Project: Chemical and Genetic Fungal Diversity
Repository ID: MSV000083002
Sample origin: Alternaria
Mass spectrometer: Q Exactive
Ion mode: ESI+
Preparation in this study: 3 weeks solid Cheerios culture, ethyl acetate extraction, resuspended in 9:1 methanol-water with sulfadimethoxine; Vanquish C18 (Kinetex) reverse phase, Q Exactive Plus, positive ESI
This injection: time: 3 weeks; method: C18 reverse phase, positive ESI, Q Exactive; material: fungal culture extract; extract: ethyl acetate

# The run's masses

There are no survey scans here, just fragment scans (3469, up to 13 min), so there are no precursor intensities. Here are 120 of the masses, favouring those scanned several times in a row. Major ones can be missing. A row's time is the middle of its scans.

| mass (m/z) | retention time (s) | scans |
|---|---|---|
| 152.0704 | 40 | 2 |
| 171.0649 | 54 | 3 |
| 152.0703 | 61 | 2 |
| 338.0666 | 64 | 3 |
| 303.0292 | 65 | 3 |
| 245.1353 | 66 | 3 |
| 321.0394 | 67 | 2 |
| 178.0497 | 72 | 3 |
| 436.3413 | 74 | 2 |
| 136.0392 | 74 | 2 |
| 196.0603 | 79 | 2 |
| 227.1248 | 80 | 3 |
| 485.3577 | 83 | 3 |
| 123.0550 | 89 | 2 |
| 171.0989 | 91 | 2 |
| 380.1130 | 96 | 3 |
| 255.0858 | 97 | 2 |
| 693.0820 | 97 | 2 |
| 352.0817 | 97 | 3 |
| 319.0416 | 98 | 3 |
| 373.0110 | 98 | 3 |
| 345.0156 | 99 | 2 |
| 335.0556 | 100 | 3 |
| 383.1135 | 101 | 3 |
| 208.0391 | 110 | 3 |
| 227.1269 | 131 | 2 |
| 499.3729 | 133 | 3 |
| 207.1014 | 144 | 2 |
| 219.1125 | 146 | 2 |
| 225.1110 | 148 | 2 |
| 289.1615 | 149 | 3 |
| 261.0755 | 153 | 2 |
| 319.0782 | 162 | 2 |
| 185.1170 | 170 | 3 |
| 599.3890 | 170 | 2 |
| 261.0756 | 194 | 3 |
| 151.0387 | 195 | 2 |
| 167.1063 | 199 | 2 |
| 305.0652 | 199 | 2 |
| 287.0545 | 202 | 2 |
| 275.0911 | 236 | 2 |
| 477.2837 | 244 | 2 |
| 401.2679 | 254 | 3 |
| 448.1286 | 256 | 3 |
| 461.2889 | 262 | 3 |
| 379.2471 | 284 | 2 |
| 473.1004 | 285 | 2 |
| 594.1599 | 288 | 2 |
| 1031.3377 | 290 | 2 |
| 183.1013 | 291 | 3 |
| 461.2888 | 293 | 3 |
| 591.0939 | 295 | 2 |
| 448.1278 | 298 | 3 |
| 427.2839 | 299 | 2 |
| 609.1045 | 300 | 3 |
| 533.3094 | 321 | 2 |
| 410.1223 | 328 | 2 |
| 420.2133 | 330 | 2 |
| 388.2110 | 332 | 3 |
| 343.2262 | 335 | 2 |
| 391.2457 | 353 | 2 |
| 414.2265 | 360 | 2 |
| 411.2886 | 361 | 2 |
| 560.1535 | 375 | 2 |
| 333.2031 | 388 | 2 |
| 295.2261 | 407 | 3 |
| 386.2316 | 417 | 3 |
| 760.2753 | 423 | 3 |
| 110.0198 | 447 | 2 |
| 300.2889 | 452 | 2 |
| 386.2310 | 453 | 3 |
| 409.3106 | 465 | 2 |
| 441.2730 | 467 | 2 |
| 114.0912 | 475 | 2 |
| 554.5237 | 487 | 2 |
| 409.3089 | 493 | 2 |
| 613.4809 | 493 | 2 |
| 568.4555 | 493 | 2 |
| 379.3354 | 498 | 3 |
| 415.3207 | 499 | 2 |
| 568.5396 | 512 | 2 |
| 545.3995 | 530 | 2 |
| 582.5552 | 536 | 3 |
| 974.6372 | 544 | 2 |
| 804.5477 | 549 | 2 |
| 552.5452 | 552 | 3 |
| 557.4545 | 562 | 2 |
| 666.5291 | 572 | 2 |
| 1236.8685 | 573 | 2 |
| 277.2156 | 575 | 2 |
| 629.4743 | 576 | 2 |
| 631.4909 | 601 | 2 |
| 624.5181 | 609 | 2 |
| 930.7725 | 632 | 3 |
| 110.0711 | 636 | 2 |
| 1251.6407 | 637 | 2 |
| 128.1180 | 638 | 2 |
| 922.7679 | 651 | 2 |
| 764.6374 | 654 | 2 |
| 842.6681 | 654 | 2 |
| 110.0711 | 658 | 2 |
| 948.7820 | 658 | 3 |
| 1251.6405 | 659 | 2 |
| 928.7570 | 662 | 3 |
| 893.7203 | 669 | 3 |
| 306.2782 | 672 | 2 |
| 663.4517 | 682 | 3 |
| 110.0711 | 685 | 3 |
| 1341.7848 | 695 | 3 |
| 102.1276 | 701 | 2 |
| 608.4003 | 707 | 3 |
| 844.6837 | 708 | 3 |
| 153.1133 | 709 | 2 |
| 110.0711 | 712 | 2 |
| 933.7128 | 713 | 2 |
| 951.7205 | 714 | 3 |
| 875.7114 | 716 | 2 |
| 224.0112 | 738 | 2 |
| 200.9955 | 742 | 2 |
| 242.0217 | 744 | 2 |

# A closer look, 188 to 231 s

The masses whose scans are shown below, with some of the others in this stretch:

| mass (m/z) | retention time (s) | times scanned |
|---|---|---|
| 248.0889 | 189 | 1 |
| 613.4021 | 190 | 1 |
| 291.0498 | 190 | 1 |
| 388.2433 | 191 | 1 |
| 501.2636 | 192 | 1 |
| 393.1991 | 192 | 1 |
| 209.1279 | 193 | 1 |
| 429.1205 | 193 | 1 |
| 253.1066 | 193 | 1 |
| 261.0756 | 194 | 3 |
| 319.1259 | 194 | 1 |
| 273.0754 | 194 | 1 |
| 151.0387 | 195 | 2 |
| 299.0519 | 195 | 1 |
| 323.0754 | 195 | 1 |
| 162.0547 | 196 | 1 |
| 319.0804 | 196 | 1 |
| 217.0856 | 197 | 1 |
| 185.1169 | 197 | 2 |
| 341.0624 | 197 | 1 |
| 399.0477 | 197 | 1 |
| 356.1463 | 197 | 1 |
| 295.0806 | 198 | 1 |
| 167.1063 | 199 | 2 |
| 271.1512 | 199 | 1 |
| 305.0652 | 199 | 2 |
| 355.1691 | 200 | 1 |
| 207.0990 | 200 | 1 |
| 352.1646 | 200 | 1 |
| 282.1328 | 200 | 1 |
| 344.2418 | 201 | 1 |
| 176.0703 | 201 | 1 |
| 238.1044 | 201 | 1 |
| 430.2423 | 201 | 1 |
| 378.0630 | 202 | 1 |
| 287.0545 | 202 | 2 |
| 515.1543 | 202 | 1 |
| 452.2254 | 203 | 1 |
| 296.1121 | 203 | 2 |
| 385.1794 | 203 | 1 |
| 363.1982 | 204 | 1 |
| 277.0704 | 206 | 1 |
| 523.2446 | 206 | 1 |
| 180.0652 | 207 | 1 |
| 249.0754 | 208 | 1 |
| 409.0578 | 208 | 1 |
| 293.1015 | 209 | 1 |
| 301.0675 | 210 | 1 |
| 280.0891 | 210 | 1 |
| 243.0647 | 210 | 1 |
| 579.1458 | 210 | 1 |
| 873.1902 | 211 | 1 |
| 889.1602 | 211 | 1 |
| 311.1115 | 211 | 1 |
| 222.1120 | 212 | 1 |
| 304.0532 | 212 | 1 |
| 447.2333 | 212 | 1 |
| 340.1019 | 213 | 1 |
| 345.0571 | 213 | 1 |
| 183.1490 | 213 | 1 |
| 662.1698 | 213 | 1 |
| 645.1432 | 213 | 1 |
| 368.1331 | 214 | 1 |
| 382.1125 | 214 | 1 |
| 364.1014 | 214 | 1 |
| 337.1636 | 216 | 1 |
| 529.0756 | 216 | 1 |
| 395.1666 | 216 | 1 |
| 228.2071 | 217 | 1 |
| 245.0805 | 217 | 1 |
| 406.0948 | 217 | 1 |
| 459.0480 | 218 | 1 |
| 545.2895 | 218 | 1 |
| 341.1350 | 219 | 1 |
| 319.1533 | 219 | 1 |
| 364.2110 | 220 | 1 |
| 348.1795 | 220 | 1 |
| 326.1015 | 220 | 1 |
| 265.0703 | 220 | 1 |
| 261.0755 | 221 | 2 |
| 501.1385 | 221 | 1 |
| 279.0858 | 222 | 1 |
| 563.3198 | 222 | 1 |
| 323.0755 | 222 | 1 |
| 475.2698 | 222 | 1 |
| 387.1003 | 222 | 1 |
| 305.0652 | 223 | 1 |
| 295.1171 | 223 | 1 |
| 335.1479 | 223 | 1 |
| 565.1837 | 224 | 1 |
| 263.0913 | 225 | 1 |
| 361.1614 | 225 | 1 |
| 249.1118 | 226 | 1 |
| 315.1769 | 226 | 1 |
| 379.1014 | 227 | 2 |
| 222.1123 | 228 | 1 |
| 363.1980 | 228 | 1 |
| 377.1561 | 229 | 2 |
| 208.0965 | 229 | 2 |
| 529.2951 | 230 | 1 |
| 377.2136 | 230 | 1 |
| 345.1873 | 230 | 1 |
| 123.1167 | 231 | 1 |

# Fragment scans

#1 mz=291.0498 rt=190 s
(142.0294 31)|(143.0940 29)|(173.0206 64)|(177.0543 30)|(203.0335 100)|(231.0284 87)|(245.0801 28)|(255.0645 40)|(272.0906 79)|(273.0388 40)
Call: C14H11O7+; most likely C14H10O7 as [M+H]+. No structure assigned.

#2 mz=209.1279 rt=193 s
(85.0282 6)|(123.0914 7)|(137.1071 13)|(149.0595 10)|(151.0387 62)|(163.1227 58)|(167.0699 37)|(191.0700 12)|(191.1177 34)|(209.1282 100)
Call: Ion formula C11H17N2O2+; adduct and structure open. Estimated probability 0.98.
Peak formulas, by exact mass: m/z 209.1282 precursor; m/z 191.1177 C11H15N2O+ (H2O lost); m/z 163.1227 C10H15N2+ (CH2O2 lost); m/z 149.0595 C9H9O2+ (C2H8N2 lost); m/z 137.1071 C8H13N2+ (C3H4O2 lost); m/z 123.0914 C7H11N2+ (C4H6O2 lost); m/z 85.0282 C4H5O2+

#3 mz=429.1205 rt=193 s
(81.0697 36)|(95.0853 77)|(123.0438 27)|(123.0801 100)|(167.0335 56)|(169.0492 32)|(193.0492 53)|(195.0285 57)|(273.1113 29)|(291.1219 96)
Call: C19H25O9S+; most likely C19H24O9S as [M+H]+. No structure assigned. Estimated probability 0.98.
Peak formulas, by exact mass: m/z 291.1219 C16H19O5+; m/z 273.1113 C16H17O4+; m/z 195.0285 C9H7O5+; m/z 193.0492 C10H9O4+; m/z 169.0492 C8H9O4+; m/z 167.0335 C8H7O4+; m/z 123.0801 C8H11O+; m/z 123.0438 C7H7O2+; m/z 95.0853 C7H11+; m/z 81.0697 C6H9+

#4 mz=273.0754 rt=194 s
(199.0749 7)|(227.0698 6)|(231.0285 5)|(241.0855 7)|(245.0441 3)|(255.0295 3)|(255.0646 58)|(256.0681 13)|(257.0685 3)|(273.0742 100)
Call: C15H13O5+; most likely C15H12O5 as [M+H]+. No structure assigned. Estimated probability 0.89.
Peak formulas, by exact mass: m/z 273.0742 precursor; m/z 255.0646 C15H11O4+ (H2O lost); m/z 245.0441 C13H9O5+ (C2H4 lost); m/z 231.0285 C12H7O5+ (C3H6 lost); m/z 227.0698 C14H11O3+ (CH2O2 lost); m/z 199.0749 C13H11O2+ (C2H2O3 lost)

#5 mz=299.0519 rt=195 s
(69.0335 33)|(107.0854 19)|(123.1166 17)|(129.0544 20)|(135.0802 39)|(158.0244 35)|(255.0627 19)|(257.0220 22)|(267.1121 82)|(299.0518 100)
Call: C14H12NaO6+; most likely C14H12O6 as [M+Na]+. No structure assigned.

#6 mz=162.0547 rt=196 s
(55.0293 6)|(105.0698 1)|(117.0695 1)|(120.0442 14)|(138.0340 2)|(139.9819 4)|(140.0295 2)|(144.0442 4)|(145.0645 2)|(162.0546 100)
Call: Ion formula probably C9H8NO2+. Estimated probability 0.81.
Peak formulas, by exact mass: m/z 162.0546 precursor; m/z 144.0442 C9H6NO+ (H2O lost); m/z 120.0442 C7H6NO+ (C2H2O lost)

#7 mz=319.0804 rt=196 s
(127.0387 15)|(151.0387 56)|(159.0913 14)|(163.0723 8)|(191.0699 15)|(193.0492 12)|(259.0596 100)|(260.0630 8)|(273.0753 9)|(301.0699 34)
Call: [M+H]+ of C16H14O7, probably SEK-4b, Cc1cc(O)cc2c1C(=O)CC(O)(Cc1cc(O)cc(=O)o1)O2. Estimated probability 0.84.
Peak formulas, by exact mass: m/z 301.0699 C16H13O6+ (H2O lost); m/z 273.0753 C15H13O5+ (CH2O2 lost); m/z 259.0596 C14H11O5+ (C2H4O2 lost); m/z 193.0492 C10H9O4+ (*C1(O)CC(=O)c2c(C)cc(O)cc2O1); m/z 191.0699 C11H11O3+; m/z 151.0387 C8H7O3+; m/z 127.0387 C6H7O3+ (*Cc1cc(O)cc(=O)o1)
Chance of each structure for C16H14O7 [M+H]+: SEK-4b, Cc1cc(O)cc2c1C(=O)CC(O)(Cc1cc(O)cc(=O)o1)O2 0.84; CC1(O)CC(=O)c2c(Cc3cc(O)cc(=O)o3)cc(O)cc2O1 0.03; none of these 0.13

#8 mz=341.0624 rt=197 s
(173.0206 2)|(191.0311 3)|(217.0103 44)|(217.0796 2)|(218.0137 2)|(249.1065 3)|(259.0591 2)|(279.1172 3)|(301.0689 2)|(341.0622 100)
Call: Elutes with scan 7, and together they fit one molecule, C16H14O7, as [M+H]+ there and [M+Na]+ here. [M+Na]+ of C16H14O7, probably SEK-4b, Cc1cc(O)cc2c1C(=O)CC(O)(Cc1cc(O)cc(=O)o1)O2. Estimated probability 0.79.
Peak formulas, by exact mass: m/z 341.0622 precursor; m/z 259.0591 C14H11O5+ (C2H3NaO2 lost); m/z 217.0103 C9H6NaO5+; m/z 191.0311 C8H8NaO4+; m/z 173.0206 C8H6NaO3+
Chance of each structure for C16H14O7 [M+Na]+: SEK-4b, Cc1cc(O)cc2c1C(=O)CC(O)(Cc1cc(O)cc(=O)o1)O2 0.79; none of these 0.21

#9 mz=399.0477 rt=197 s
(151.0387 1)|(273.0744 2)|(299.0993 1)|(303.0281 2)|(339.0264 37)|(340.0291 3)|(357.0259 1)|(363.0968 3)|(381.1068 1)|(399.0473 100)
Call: Ion formula probably C15H18Cl2N2NaO5+. This ion alone may not settle the call. Estimated probability 0.72.
Peak formulas, by exact mass: m/z 399.0473 precursor; m/z 339.0264 C13H14Cl2N2NaO3+ (C2H4O2 lost)

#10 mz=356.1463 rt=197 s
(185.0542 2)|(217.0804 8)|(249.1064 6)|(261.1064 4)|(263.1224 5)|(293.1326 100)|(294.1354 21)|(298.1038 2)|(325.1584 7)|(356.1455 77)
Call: Ion formula C18H23NNaO5+; adduct and structure open. This ion alone may not settle the call. Some main peaks are unassigned, so the spectrum may be mixed.

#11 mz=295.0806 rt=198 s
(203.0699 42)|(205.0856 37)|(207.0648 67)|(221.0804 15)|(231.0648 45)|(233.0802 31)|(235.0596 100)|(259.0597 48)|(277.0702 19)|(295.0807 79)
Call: Ion formula C14H15O7+; adduct and structure open. Estimated probability 0.99.
Peak formulas, by exact mass: m/z 295.0807 precursor; m/z 277.0702 C14H13O6+ (H2O lost); m/z 259.0597 C14H11O5+ (2 H2O lost); m/z 235.0596 C12H11O5+ (C2H4O2 lost); m/z 233.0802 C13H13O4+ (CH2O3 lost); m/z 231.0648 C13H11O4+ (CH2O2 + H2O lost); m/z 221.0804 C12H13O4+ (C2H2O3 lost); m/z 207.0648 C11H11O4+ (C3H4O3 lost); m/z 205.0856 C12H13O3+ (C2H2O4 lost); m/z 203.0699 C12H11O3+ (C2H4O4 lost)

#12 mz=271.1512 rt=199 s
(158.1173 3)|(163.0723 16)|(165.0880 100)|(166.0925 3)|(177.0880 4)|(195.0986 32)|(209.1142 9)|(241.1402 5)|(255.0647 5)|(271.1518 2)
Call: Ion formula probably C12H24NaO5+. This ion alone may not settle the call. Estimated probability 0.76.
Peak formulas, by exact mass: m/z 271.1518 precursor; m/z 241.1402 C11H22NaO4+ (CH2O lost); m/z 209.1142 C10H18NaO3+ (C2H6O2 lost); m/z 195.0986 C9H16NaO3+ (C3H8O2 lost); m/z 165.0880 C8H14NaO2+

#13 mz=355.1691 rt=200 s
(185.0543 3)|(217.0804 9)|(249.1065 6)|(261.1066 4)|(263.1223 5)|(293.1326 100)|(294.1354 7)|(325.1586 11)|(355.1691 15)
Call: Ion formula probably C12H24N6NaO5+. Estimated probability 0.67.
Peak formulas, by exact mass: m/z 355.1691 precursor; m/z 325.1586 C11H22N6NaO4+ (CH2O lost); m/z 293.1326 C10H18N6NaO3+ (C2H6O2 lost); m/z 263.1223 C9H16N6NaO2+ (C3H8O3 lost); m/z 249.1065 C8H14N6NaO2+
Chance of each structure for C12H24N6O5 [M+Na]+: COCN(COC)c1nc(NCO)nc(N(COC)COC)n1 0.20; COCNc1nc(N(CO)COC)nc(N(COC)COC)n1 0.15; none of these 0.65

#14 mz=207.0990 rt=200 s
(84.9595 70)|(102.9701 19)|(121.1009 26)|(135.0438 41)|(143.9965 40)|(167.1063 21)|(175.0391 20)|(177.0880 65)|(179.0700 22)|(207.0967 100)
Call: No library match. Formula: undetermined. Neutral losses: CH2O to 177.0880. Low-mass fragments fit 121.1009 C9H13+.

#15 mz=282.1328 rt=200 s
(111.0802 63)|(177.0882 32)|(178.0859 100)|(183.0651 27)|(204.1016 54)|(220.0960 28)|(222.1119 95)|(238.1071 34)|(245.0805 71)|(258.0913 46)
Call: C14H20NO5+; most likely C14H19NO5 as [M+H]+. No structure assigned. Estimated probability 0.86.
Peak formulas, by exact mass: m/z 238.1071 C12H16NO4+ (C2H4O lost); m/z 222.1119 C12H16NO3+ (C2H4O2 lost); m/z 220.0960 C12H14NO3+ (C2H6O2 lost); m/z 204.1016 C12H14NO2+ (C2H6O3 lost); m/z 183.0651 C9H11O4+ (C5H9NO lost); m/z 178.0859 C10H12NO2+; m/z 111.0802 C7H11O+

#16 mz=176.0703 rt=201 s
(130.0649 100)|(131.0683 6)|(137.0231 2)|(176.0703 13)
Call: C10H10NO2+; most likely C10H9NO2 as [M+H]+. No structure assigned. Estimated probability 0.98.
Peak formulas, by exact mass: m/z 176.0703 precursor; m/z 130.0649 C9H8N+ (CH2O2 lost)
Chance of each structure for C10H9NO2 [M+H]+: Indole-3-acetic acid, O=C(O)Cc1c[nH]c2ccccc12 0.36; none of these 0.64

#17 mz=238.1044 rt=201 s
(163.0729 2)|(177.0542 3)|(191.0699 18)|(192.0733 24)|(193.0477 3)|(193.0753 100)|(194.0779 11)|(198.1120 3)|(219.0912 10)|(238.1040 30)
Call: Ion formula probably C10H17NNaO4+. This ion alone may not settle the call.

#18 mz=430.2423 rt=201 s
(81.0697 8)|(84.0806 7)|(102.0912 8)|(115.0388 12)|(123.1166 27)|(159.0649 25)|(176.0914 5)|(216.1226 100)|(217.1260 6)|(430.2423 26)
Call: [M+H]+ of C21H35NO8, probably COC(=O)CCC(=O)OCCN1C(C)(C)CC(OC(=O)CCC(=O)OC)CC1(C)C. Estimated probability 0.78.
Peak formulas, by exact mass: m/z 430.2423 precursor; m/z 216.1226 C10H18NO4+; m/z 176.0914 C7H14NO4+; m/z 159.0649 C7H11O4+ (*CCOC(=O)CCC(=O)OC); m/z 123.1166 C9H15+; m/z 115.0388 C5H7O3+ (*C(=O)CCC(=O)OC); m/z 102.0912 C5H12NO+; m/z 84.0806 C5H10N+ tetrahydropyridinium (piperidine type); m/z 81.0697 C6H9+
Chance of each structure for C21H35NO8 [M+H]+: COC(=O)CCC(=O)OCCN1C(C)(C)CC(OC(=O)CCC(=O)OC)CC1(C)C 0.78; none of these 0.22

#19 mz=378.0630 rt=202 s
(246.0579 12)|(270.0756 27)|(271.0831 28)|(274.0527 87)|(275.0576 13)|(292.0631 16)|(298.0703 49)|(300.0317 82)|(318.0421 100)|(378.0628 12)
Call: Ion formula probably C17H16NO7S+. Estimated probability 0.56.
Peak formulas, by exact mass: m/z 378.0628 precursor; m/z 318.0421 C15H12NO5S+ (C2H4O2 lost); m/z 300.0317 C15H10NO4S+ (C2H6O3 lost); m/z 298.0703 C16H12NO5+ (CH4O2S lost); m/z 292.0631 C14H14NO4S+ (C3H2O3 lost); m/z 274.0527 C14H12NO3S+; m/z 271.0831 C15H13NO4+•; m/z 270.0756 C15H12NO4+; m/z 246.0579 C13H12NO2S+

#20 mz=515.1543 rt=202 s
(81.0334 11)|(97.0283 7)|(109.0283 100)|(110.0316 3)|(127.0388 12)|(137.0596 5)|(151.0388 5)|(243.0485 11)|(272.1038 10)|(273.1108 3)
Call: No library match. Formula: undetermined. Low-mass fragments fit 137.0596 C8H9O2+, 127.0388 C6H7O3+, 109.0283 C6H5O2+, 97.0283 C5H5O2+, 81.0334 C5H5O+.

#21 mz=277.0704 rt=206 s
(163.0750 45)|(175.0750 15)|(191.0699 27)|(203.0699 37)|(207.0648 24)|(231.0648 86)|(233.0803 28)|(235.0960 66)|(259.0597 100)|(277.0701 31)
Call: C14H13O6+; most likely C14H12O6 as [M+H]+. No structure assigned. Estimated probability 0.84.
Peak formulas, by exact mass: m/z 277.0701 precursor; m/z 259.0597 C14H11O5+ (H2O lost); m/z 233.0803 C13H13O4+ (CO2 lost); m/z 231.0648 C13H11O4+ (CH2O2 lost); m/z 207.0648 C11H11O4+ (C3H2O2 lost); m/z 203.0699 C12H11O3+ (C2H2O3 lost); m/z 191.0699 C11H11O3+ (C3H2O3 lost); m/z 175.0750 C11H11O2+; m/z 163.0750 C10H11O2+

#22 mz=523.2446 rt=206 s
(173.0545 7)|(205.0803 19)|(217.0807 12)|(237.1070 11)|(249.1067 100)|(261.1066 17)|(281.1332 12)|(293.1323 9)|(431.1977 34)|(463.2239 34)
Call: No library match. Formula: undetermined. Neutral losses: C2H4O2 to 463.2239.

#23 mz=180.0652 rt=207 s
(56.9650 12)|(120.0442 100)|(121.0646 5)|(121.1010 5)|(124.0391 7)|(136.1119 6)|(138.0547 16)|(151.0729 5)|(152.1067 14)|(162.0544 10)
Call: C9H10NO3+; most likely C9H9NO3 as [M+H]+. No structure assigned. Estimated probability 0.99.
Peak formulas, by exact mass: m/z 162.0544 C9H8NO2+ (H2O lost); m/z 138.0547 C7H8NO2+ (C2H2O lost); m/z 124.0391 C6H6NO2+ (C3H4O lost); m/z 121.0646 C8H9O+ (CHNO2 lost); m/z 120.0442 C7H6NO+ (C2H4O2 lost)
Chance of each structure for C9H9NO3 [M+H]+: N-Acetylanthranilic acid, CC(=O)Nc1ccccc1C(=O)O 0.52; 1-(3-hydroxy-3H-2,1-benzoxazol-1-yl)ethanone, CC(=O)N1OC(O)c2ccccc21 0.07; none of these 0.41

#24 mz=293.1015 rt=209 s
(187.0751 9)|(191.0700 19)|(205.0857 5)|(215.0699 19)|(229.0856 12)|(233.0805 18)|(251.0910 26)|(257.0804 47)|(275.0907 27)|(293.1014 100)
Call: C15H17O6+; most likely C15H16O6 as [M+H]+. No structure assigned. Estimated probability 0.98.
Peak formulas, by exact mass: m/z 293.1014 precursor; m/z 275.0907 C15H15O5+ (H2O lost); m/z 257.0804 C15H13O4+ (2 H2O lost); m/z 251.0910 C13H15O5+ (C2H2O lost); m/z 233.0805 C13H13O4+ (C2H4O2 lost); m/z 229.0856 C14H13O3+ (CH2O2 + H2O lost); m/z 215.0699 C13H11O3+ (C2H6O3 lost); m/z 205.0857 C12H13O3+ (C3H4O3 lost); m/z 191.0700 C11H11O3+; m/z 187.0751 C12H11O2+

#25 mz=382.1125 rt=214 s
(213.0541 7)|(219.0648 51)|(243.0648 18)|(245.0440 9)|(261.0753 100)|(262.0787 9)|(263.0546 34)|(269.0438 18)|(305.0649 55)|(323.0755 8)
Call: C17H20NO9+; most likely C17H16O9 as [M+NH4]+. No structure assigned. Estimated probability 0.93.
Peak formulas, by exact mass: m/z 323.0755 C15H15O8+ (C2H5NO lost); m/z 305.0649 C15H13O7+ (C2H7NO2 lost); m/z 269.0438 C15H9O5+; m/z 263.0546 C13H11O6+; m/z 261.0753 C14H13O5+; m/z 245.0440 C13H9O5+; m/z 243.0648 C14H11O4+; m/z 219.0648 C12H11O4+; m/z 213.0541 C13H9O3+

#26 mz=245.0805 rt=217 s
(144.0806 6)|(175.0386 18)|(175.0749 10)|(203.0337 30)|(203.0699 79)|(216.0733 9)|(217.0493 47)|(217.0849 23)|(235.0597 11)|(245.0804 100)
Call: Ion formula C14H13O4+; adduct and structure open. Estimated probability 1.00.
Peak formulas, by exact mass: m/z 245.0804 precursor; m/z 217.0849 C13H13O3+ (CO lost); m/z 217.0493 C12H9O4+ (C2H4 lost); m/z 203.0699 C12H11O3+ (C2H2O lost); m/z 203.0337 C11H7O4+ (C3H6 lost); m/z 175.0749 C11H11O2+ (C3H2O2 lost); m/z 175.0386 C10H7O3+ (C4H6O lost)

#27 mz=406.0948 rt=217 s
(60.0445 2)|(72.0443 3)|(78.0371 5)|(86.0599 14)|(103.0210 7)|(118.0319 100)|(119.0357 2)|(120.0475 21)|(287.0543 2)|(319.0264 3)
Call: Ion formula probably C19H20NO7S+. Estimated probability 0.68.
Peak formulas, by exact mass: m/z 120.0475 C4H10NOS+; m/z 118.0319 C4H8NOS+; m/z 103.0210 C4H7OS+; m/z 86.0599 C4H8NO+; m/z 78.0371 C2H8NS+

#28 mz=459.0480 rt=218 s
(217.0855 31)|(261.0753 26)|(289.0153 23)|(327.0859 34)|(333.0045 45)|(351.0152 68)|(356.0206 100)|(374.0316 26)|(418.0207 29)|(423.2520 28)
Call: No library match. Ranked ion formulas (unconfirmed): C20H15N2O9S+, score 0.17.

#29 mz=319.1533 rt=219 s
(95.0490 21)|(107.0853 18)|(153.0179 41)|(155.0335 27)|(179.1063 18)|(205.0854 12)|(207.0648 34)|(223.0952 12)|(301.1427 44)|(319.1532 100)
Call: Ion formula C18H23O5+; adduct and structure open. Estimated probability 1.00.
Peak formulas, by exact mass: m/z 319.1532 precursor; m/z 301.1427 C18H21O4+ (H2O lost); m/z 223.0952 C12H15O4+ (C6H8O lost); m/z 207.0648 C11H11O4+; m/z 205.0854 C12H13O3+; m/z 179.1063 C11H15O2+; m/z 155.0335 C7H7O4+; m/z 153.0179 C7H5O4+; m/z 107.0853 C8H11+; m/z 95.0490 C6H7O+

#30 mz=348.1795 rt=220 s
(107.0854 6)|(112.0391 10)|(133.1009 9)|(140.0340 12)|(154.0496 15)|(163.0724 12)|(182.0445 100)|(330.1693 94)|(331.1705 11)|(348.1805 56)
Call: C19H26NO5+; most likely C19H25NO5 as [M+H]+. No structure assigned. Estimated probability 0.97.
Peak formulas, by exact mass: m/z 348.1805 precursor; m/z 330.1693 C19H24NO4+ (H2O lost); m/z 182.0445 C8H8NO4+; m/z 154.0496 C7H8NO3+; m/z 140.0340 C6H6NO3+; m/z 133.1009 C10H13+; m/z 112.0391 C5H6NO2+; m/z 107.0854 C8H11+

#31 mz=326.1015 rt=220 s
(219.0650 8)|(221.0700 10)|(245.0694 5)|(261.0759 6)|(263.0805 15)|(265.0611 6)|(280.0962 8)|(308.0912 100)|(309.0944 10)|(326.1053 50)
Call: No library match. Ranked ion formulas (unconfirmed): C18H16NO5+, score 0.96. If right, neutral C18H15NO5, [M+H]+. If C18H16NO5+: assigned ions: 308.0912 C18H14NO4+, 280.0962 C17H14NO3+, 261.0759 C14H13O5+, 219.0650 C12H11O4+. Neutral losses: H2O to 308.0912.

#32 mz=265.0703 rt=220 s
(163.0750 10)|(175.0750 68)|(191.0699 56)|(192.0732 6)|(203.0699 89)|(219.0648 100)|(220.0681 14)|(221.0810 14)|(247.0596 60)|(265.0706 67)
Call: C13H13O6+; most likely C13H12O6 as [M+H]+. No structure assigned. Estimated probability 0.95.
Peak formulas, by exact mass: m/z 265.0706 precursor; m/z 247.0596 C13H11O5+ (H2O lost); m/z 221.0810 C12H13O4+ (CO2 lost); m/z 219.0648 C12H11O4+ (CH2O2 lost); m/z 203.0699 C12H11O3+ (CH2O3 lost); m/z 191.0699 C11H11O3+ (C2H2O3 lost); m/z 175.0750 C11H11O2+ (C2H2O4 lost); m/z 163.0750 C10H11O2+
Chance of each structure for C13H12O6 [M+H]+: COc1cc(O)c2c(c1)C1OC(=O)CC1(C)OC2=O 0.26; none of these 0.74

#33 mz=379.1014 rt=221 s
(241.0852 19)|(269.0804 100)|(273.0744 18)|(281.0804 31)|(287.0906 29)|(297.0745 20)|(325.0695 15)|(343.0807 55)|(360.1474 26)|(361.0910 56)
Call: C18H19O9+; most likely C18H18O9 as [M+H]+. No structure assigned. Estimated probability 0.94.
Peak formulas, by exact mass: m/z 361.0910 C18H17O8+ (H2O lost); m/z 343.0807 C18H15O7+ (2 H2O lost); m/z 325.0695 C18H13O6+ (3 H2O lost); m/z 297.0745 C17H13O5+; m/z 287.0906 C16H15O5+ (C2H4O4 lost); m/z 281.0804 C17H13O4+; m/z 273.0744 C15H13O5+; m/z 269.0804 C16H13O4+; m/z 241.0852 C15H13O3+
Chance of each structure for C18H18O9 [M+H]+: Alternatain C, COc1cc(O)c2c(c1)C1=CC3OC(O)(C(=O)O)CC3(O)CC1(C)OC2=O 0.38; none of these 0.62

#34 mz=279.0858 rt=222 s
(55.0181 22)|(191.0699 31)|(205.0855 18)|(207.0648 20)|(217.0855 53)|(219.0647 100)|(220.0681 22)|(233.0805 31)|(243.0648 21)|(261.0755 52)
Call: C14H15O6+; most likely C14H14O6 as [M+H]+. No structure assigned. Estimated probability 0.82.
Peak formulas, by exact mass: m/z 261.0755 C14H13O5+ (H2O lost); m/z 243.0648 C14H11O4+ (2 H2O lost); m/z 233.0805 C13H13O4+ (CH2O2 lost); m/z 219.0647 C12H11O4+ (C2H4O2 lost); m/z 217.0855 C13H13O3+ (CH2O3 lost); m/z 207.0648 C11H11O4+ (C3H4O2 lost); m/z 205.0855 C12H13O3+ (C2H2O3 lost); m/z 191.0699 C11H11O3+ (C3H4O3 lost); m/z 55.0181 C3H3O+

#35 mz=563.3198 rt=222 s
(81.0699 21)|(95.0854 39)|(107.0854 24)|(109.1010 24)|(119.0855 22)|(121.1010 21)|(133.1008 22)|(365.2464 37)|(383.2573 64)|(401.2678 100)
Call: C31H47O9+; most likely C31H46O9 as [M+H]+. No structure assigned. Estimated probability 0.94.
Peak formulas, by exact mass: m/z 401.2678 C25H37O4+; m/z 383.2573 C25H35O3+; m/z 365.2464 C25H33O2+; m/z 133.1008 C10H13+; m/z 121.1010 C9H13+; m/z 119.0855 C9H11+; m/z 109.1010 C8H13+; m/z 107.0854 C8H11+; m/z 95.0854 C7H11+; m/z 81.0699 C6H9+

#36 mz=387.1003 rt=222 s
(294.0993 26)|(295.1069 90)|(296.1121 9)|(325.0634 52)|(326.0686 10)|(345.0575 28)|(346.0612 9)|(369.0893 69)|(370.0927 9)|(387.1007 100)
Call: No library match. Ranked ion formulas (unconfirmed): C19H19N2O5S+, score 0.82. If right, neutral C19H18N2O5S, [M+H]+. If C19H19N2O5S+: assigned product ions: 369.0893 C19H17N2O4S+, 325.0634 C17H13N2O3S+, 295.1069 C17H15N2O3+. Neutral losses: H2O to 369.0893.

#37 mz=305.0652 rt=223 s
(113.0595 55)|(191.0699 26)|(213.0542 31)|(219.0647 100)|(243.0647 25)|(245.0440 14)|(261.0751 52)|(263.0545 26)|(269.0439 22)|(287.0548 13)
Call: Ion formula C15H13O7+; adduct and structure open. Estimated probability 1.00.
Peak formulas, by exact mass: m/z 287.0548 C15H11O6+ (H2O lost); m/z 269.0439 C15H9O5+ (2 H2O lost); m/z 263.0545 C13H11O6+ (C2H2O lost); m/z 261.0751 C14H13O5+ (CO2 lost); m/z 245.0440 C13H9O5+ (C2H4O2 lost); m/z 243.0647 C14H11O4+ (CH2O3 lost); m/z 219.0647 C12H11O4+ (C3H2O3 lost); m/z 213.0542 C13H9O3+ (C2H4O4 lost); m/z 191.0699 C11H11O3+

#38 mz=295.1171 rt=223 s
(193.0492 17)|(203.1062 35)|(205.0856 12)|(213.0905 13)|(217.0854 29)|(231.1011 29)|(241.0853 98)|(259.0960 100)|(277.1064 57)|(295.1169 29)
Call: C15H19O6+; most likely C15H18O6 as [M+H]+. No structure assigned. Estimated probability 1.00.
Peak formulas, by exact mass: m/z 295.1169 precursor; m/z 277.1064 C15H17O5+ (H2O lost); m/z 259.0960 C15H15O4+ (2 H2O lost); m/z 241.0853 C15H13O3+ (3 H2O lost); m/z 231.1011 C14H15O3+ (CH2O2 + H2O lost); m/z 217.0854 C13H13O3+ (C2H6O3 lost); m/z 213.0905 C14H13O2+; m/z 205.0856 C12H13O3+ (C3H6O3 lost); m/z 203.1062 C13H15O2+ (C2H4O4 lost); m/z 193.0492 C10H9O4+
Chance of each structure for C15H18O6 [M+H]+: COc1cc(O)c2c(c1)C1CC(O)C(O)CC1(C)OC2=O 0.29; Scytalol A, COc1cc(O)c2c(c1)C(O)C1CC(C)(O)OCC1C2=O 0.03; none of these 0.68

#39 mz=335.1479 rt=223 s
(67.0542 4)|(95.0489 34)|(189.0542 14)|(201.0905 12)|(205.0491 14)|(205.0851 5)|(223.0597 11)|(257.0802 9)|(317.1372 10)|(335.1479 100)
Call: Ion formula C18H23O6+; adduct and structure open. Estimated probability 0.99.
Peak formulas, by exact mass: m/z 335.1479 precursor; m/z 317.1372 C18H21O5+ (H2O lost); m/z 257.0802 C15H13O4+; m/z 223.0597 C11H11O5+; m/z 205.0851 C12H13O3+; m/z 205.0491 C11H9O4+; m/z 201.0905 C13H13O2+; m/z 189.0542 C11H9O3+; m/z 95.0489 C6H7O+; m/z 67.0542 C5H7+

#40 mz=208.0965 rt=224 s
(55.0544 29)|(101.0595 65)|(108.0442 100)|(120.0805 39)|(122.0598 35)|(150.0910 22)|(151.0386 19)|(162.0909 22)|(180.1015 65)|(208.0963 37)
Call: Ion formula C11H14NO3+; adduct and structure open. Estimated probability 0.99.
Peak formulas, by exact mass: m/z 208.0963 precursor; m/z 180.1015 C10H14NO2+ (CO lost); m/z 162.0909 C10H12NO+ (CH2O2 lost); m/z 151.0386 C8H7O3+ (C3H7N lost); m/z 150.0910 C9H12NO+ (C2H2O2 lost); m/z 122.0598 C7H8NO+ (C4H6O2 lost); m/z 120.0805 C8H10N+ (C3H4O3 lost); m/z 108.0442 C6H6NO+; m/z 101.0595 C5H9O2+; m/z 55.0544 C4H7+
Chance of each structure: 5-[2-formyl-5-(hydroxymethyl)pyrrol-1-yl]pentanoic acid, O=Cc1ccc(CO)n1CCCCC(=O)O as [M+H-H2O]+ (in silico) 0.06; CC(C)C1C(=O)OCc2ccc(C=O)n21 as [M+H]+ 0.06; CC(CC(=O)O)Cn1c(C=O)ccc1CO as [M+H-H2O]+ (in silico) 0.03; none of these 0.85

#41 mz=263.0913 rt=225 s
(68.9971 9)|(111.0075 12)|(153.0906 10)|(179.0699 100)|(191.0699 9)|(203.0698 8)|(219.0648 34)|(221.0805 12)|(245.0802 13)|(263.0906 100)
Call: Ion formula probably C14H15O5+. Estimated probability 0.78.
Peak formulas, by exact mass: m/z 263.0906 precursor; m/z 245.0802 C14H13O4+ (H2O lost); m/z 221.0805 C12H13O4+ (C2H2O lost); m/z 219.0648 C12H11O4+ (C2H4O lost); m/z 203.0698 C12H11O3+ (C2H4O2 lost); m/z 191.0699 C11H11O3+ (C3H4O2 lost); m/z 179.0699 C10H11O3+ (C4H4O2 lost); m/z 111.0075 C5H3O3+; m/z 68.9971 C3HO2+

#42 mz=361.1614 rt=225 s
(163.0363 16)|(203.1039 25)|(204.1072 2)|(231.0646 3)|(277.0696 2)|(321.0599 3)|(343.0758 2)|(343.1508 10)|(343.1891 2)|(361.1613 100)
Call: C18H26NaO6+; most likely C18H26O6 as [M+Na]+. No structure assigned. Estimated probability 0.95.
Peak formulas, by exact mass: m/z 361.1613 precursor; m/z 343.1508 C18H24NaO5+ (H2O lost); m/z 203.1039 C11H16NaO2+; m/z 163.0363 C7H8NaO3+

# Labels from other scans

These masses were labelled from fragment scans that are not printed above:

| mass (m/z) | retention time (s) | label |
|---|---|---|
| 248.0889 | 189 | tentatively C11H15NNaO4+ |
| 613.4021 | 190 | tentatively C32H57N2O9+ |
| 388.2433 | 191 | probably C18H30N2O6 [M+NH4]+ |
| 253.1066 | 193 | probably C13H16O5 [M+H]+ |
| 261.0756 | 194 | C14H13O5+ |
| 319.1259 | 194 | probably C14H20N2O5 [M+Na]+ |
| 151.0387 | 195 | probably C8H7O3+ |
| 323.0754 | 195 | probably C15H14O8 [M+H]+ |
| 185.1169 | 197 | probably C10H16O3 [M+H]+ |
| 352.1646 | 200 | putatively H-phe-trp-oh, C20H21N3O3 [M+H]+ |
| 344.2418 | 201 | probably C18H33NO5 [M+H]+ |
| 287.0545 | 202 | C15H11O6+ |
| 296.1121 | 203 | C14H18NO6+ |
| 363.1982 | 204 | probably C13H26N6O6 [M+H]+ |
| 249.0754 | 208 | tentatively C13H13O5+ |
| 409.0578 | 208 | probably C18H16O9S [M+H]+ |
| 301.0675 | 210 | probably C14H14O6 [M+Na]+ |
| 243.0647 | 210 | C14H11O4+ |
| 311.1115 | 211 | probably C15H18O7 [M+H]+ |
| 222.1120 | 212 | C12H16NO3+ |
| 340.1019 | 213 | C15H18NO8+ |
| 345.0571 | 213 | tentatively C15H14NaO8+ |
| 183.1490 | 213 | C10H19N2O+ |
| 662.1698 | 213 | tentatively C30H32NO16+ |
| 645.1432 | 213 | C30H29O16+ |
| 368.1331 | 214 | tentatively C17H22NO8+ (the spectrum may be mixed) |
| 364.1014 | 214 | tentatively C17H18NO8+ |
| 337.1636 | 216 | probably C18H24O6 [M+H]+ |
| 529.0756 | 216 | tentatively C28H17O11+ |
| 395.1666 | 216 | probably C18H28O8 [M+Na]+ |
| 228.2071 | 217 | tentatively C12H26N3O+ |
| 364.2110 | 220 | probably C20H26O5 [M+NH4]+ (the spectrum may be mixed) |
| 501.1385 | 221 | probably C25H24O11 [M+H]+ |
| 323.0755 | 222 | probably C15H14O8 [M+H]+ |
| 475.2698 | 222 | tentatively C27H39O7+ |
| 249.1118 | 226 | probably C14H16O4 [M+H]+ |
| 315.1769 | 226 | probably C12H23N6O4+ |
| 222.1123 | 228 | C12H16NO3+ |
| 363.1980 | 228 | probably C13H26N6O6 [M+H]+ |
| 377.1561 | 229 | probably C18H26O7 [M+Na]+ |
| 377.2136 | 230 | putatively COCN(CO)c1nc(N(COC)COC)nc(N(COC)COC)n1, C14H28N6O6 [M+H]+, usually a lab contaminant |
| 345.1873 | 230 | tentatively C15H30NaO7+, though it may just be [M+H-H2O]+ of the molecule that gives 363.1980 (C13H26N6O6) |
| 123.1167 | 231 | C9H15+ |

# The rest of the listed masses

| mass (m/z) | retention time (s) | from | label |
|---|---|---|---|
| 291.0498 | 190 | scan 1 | probably C14H10O7 [M+H]+ |
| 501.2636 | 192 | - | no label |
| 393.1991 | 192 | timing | probably [M+Na]+ of the molecule that gives 388.2433 (C18H30N2O6) |
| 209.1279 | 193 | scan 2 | C11H17N2O2+ |
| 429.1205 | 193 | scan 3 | probably C19H24O9S [M+H]+ |
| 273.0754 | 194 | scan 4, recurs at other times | probably C15H12O5 [M+H]+ (perhaps background, or a peak's tail) |
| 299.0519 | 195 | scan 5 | probably C14H12O6 [M+Na]+ |
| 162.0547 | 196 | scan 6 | tentatively C9H8NO2+ |
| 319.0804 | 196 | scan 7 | likely SEK-4b, C16H14O7 [M+H]+ |
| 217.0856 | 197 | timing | probably [M+H-2H2O]+ of the molecule that gives 253.1066 (C13H16O5) |
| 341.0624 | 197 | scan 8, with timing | probably [M+Na]+ of the molecule that gives 319.0804 (likely SEK-4b) |
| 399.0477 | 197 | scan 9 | tentatively C15H18Cl2N2NaO5+ |
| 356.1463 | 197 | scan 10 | probably C18H23NNaO5+ (the spectrum may be mixed) |
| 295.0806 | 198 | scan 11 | C14H15O7+ |
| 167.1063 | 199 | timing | probably [M+H-H2O]+ of the molecule that gives 185.1169 (C10H16O3) |
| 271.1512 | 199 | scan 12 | tentatively C12H24NaO5+ |
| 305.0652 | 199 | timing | probably [M+H-H2O]+ of the molecule that gives 323.0754 (C15H14O8) |
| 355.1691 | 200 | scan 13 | tentatively C12H24N6NaO5+ |
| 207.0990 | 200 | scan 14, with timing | probably [M+Na]+ of the molecule that gives 185.1169 (C10H16O3) |
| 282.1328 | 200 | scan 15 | probably C14H19NO5 [M+H]+ |
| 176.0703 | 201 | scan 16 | probably C10H9NO2 [M+H]+ |
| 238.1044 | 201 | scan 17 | tentatively C10H17NNaO4+ |
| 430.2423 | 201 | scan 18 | likely COC(=O)CCC(=O)OCCN1C(C)(C)CC(OC(=O)CCC(=O)OC)CC1(C)C, C21H35NO8 [M+H]+, usually a lab contaminant |
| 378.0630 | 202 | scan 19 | tentatively C17H16NO7S+ |
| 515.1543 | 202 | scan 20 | no label |
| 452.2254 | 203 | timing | probably [M+Na]+ of the molecule that gives 430.2423 (C21H35NO8), usually a lab contaminant |
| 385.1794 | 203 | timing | probably [M+Na]+ of the molecule that gives 363.1982 (C13H26N6O6) |
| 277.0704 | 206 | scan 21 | probably C14H12O6 [M+H]+ |
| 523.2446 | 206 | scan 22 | no label |
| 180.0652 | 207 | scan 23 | probably C9H9NO3 [M+H]+ |
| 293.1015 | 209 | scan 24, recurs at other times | probably C15H16O6 [M+H]+ (perhaps background, or a peak's tail) |
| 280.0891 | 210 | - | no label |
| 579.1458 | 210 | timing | probably [2M+Na]+ of the molecule that gives 301.0675 (C14H14O6) |
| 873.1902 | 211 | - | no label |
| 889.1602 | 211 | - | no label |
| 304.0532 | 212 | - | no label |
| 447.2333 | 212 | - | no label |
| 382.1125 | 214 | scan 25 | probably C17H16O9 [M+NH4]+ |
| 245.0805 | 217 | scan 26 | C14H13O4+ |
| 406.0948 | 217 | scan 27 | tentatively C19H20NO7S+ |
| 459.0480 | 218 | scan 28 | no label |
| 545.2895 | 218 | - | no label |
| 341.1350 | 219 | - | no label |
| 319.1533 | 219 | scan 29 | C18H23O5+ |
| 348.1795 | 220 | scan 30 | probably C19H25NO5 [M+H]+ |
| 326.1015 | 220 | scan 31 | no label |
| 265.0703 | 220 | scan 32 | probably C13H12O6 [M+H]+ |
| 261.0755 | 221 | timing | probably [M+H-H2O]+ of the molecule that gives 279.0858 (C14H14O6) |
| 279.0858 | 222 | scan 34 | probably C14H14O6 [M+H]+ |
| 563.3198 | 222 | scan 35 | probably C31H46O9 [M+H]+ |
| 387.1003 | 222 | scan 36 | no label |
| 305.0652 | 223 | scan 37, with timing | probably [M+H-H2O]+ of the molecule that gives 323.0755 (C15H14O8) |
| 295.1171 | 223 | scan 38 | probably C15H18O6 [M+H]+ |
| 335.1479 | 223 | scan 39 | C18H23O6+ |
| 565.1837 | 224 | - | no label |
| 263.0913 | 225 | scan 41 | tentatively C14H15O5+ |
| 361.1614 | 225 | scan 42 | probably C18H26O6 [M+Na]+ |
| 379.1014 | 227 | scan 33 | probably C18H18O9 [M+H]+ |
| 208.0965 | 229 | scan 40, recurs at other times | C11H14NO3+ (perhaps background, or a peak's tail) |
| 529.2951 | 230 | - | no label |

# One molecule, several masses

- At 191 s, 2 masses probably come from one molecule, C18H30N2O6: 388.2433 [M+NH4]+ and 393.1991 [M+Na]+.
- At 193 s, 2 masses probably come from one molecule, C13H16O5: 253.1066 [M+H]+ and 217.0856 [M+H-2H2O]+.
- At 195 s, 2 masses probably come from one molecule, C15H14O8: 323.0754 [M+H]+ and 305.0652 [M+H-H2O]+.
- At 196 s, 2 masses probably come from one molecule, likely SEK-4b (C16H14O7): 319.0804 [M+H]+ and 341.0624 [M+Na]+.
- At 197 s, 3 masses probably come from one molecule, C10H16O3: 185.1169 [M+H]+, 207.0990 [M+Na]+ and 167.1063 [M+H-H2O]+.
- At 201 s, 2 masses probably come from one molecule, likely COC(=O)CCC(=O)OCCN1C(C)(C)CC(OC(=O)CCC(=O)OC)CC1(C)C (C21H35NO8), usually a lab contaminant: 430.2423 [M+H]+ and 452.2254 [M+Na]+.
- At 204 s, 2 masses probably come from one molecule, C13H26N6O6: 363.1982 [M+H]+ and 385.1794 [M+Na]+.
- At 210 s, 2 masses probably come from one molecule, C14H14O6: 301.0675 [M+Na]+ and 579.1458 [2M+Na]+.
- At 222 s, 2 masses probably come from one molecule, C14H14O6: 279.0858 [M+H]+ and 261.0755 [M+H-H2O]+.
- At 222 s, 2 masses probably come from one molecule, C15H14O8: 323.0755 [M+H]+ and 305.0652 [M+H-H2O]+.